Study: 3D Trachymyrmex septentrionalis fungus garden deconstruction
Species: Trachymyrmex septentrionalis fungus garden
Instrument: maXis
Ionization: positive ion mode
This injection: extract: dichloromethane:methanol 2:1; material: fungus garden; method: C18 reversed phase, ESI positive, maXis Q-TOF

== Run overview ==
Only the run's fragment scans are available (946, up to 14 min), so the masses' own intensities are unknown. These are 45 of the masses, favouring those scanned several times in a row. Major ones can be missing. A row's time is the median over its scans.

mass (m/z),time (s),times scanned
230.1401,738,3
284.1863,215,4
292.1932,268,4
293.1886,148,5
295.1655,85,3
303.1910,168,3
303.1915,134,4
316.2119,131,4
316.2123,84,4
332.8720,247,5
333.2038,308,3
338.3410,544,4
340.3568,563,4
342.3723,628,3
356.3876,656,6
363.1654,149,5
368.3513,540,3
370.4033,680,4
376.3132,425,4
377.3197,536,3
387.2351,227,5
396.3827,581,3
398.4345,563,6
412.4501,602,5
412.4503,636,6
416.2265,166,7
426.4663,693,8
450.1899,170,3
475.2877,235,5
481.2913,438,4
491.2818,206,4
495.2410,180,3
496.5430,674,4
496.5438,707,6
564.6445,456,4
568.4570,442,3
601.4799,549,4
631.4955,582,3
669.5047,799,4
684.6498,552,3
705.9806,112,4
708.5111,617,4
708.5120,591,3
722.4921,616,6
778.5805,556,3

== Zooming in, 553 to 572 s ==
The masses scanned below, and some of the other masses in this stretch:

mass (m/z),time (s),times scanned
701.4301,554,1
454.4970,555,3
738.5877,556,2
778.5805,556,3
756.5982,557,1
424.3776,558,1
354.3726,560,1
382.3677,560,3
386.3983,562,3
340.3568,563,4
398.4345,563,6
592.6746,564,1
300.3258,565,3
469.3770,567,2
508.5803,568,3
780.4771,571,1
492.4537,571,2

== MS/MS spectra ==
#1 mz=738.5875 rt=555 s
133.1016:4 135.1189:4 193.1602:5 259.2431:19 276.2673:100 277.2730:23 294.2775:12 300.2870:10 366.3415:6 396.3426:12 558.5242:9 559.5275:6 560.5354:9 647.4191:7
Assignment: The ion is C43H80NO8+. This scan alone may not settle the call.

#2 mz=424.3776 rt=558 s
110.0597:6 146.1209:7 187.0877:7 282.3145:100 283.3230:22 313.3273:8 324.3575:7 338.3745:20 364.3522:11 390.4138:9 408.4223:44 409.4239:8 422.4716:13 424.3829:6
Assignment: Best ion formula, uncertain: C26H50NO3+.

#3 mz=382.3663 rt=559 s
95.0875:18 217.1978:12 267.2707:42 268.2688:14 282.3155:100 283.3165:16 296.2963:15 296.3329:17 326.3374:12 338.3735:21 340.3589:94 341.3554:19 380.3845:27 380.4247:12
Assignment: Best ion formula, uncertain: C24H48NO2+. Confidence 0.70.
Fragment ions:
267.2707 C18H35O+
282.3155 C19H40N+
296.2963 C19H38NO+ (C5H10O lost)
296.3329 C20H42N+ (C4H6O2 lost)
340.3589 C22H46NO+ (C2H2O lost)

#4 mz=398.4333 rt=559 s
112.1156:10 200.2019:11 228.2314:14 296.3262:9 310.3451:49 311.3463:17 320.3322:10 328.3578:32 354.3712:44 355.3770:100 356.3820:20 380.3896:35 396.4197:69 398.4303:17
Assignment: Best ion formula, uncertain: C26H56NO+. This scan alone may not settle the call.

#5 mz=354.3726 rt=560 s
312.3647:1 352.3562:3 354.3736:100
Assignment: The ion is C23H48NO+.

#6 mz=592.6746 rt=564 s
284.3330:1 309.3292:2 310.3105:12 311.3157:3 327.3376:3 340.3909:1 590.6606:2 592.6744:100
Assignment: Best ion formula, uncertain: C41H86N+.

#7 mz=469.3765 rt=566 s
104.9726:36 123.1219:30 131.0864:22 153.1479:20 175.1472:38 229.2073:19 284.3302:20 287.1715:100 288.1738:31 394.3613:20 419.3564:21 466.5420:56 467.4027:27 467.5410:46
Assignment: Fragments with one fitting formula: 131.0864 C10H11+.

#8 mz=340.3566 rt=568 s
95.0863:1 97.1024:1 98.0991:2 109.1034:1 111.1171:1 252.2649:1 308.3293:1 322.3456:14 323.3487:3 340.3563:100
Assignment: The ion is C22H46NO+.

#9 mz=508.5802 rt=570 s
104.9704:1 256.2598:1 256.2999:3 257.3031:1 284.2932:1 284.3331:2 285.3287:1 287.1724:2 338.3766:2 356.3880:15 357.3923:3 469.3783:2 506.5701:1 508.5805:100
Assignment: Best ion formula, uncertain: C35H74N+. This spectrum alone may not be enough to confirm it.

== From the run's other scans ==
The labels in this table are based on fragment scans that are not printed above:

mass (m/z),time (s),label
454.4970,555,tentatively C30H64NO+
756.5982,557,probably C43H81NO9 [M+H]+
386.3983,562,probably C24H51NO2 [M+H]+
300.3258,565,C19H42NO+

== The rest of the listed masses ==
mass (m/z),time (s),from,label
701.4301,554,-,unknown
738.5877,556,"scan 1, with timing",probably [M+H-H2O]+ of the molecule that gives 756.5982 (C43H81NO9)
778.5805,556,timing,probably [M+Na]+ of the molecule that gives 756.5982 (C43H81NO9)
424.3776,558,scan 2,tentatively C26H50NO3+
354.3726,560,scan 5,probably C23H48NO+
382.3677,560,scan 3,tentatively C24H48NO2+
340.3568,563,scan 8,probably C22H46NO+
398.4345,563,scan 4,tentatively C26H56NO+
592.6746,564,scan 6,tentatively C41H86N+
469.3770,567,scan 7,unknown
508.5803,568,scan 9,tentatively C35H74N+
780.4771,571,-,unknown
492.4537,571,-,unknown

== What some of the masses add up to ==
- At 557 s, 3 masses probably come from one molecule, C43H81NO9: 756.5982 [M+H]+, 778.5805 [M+Na]+ and 738.5877 [M+H-H2O]+.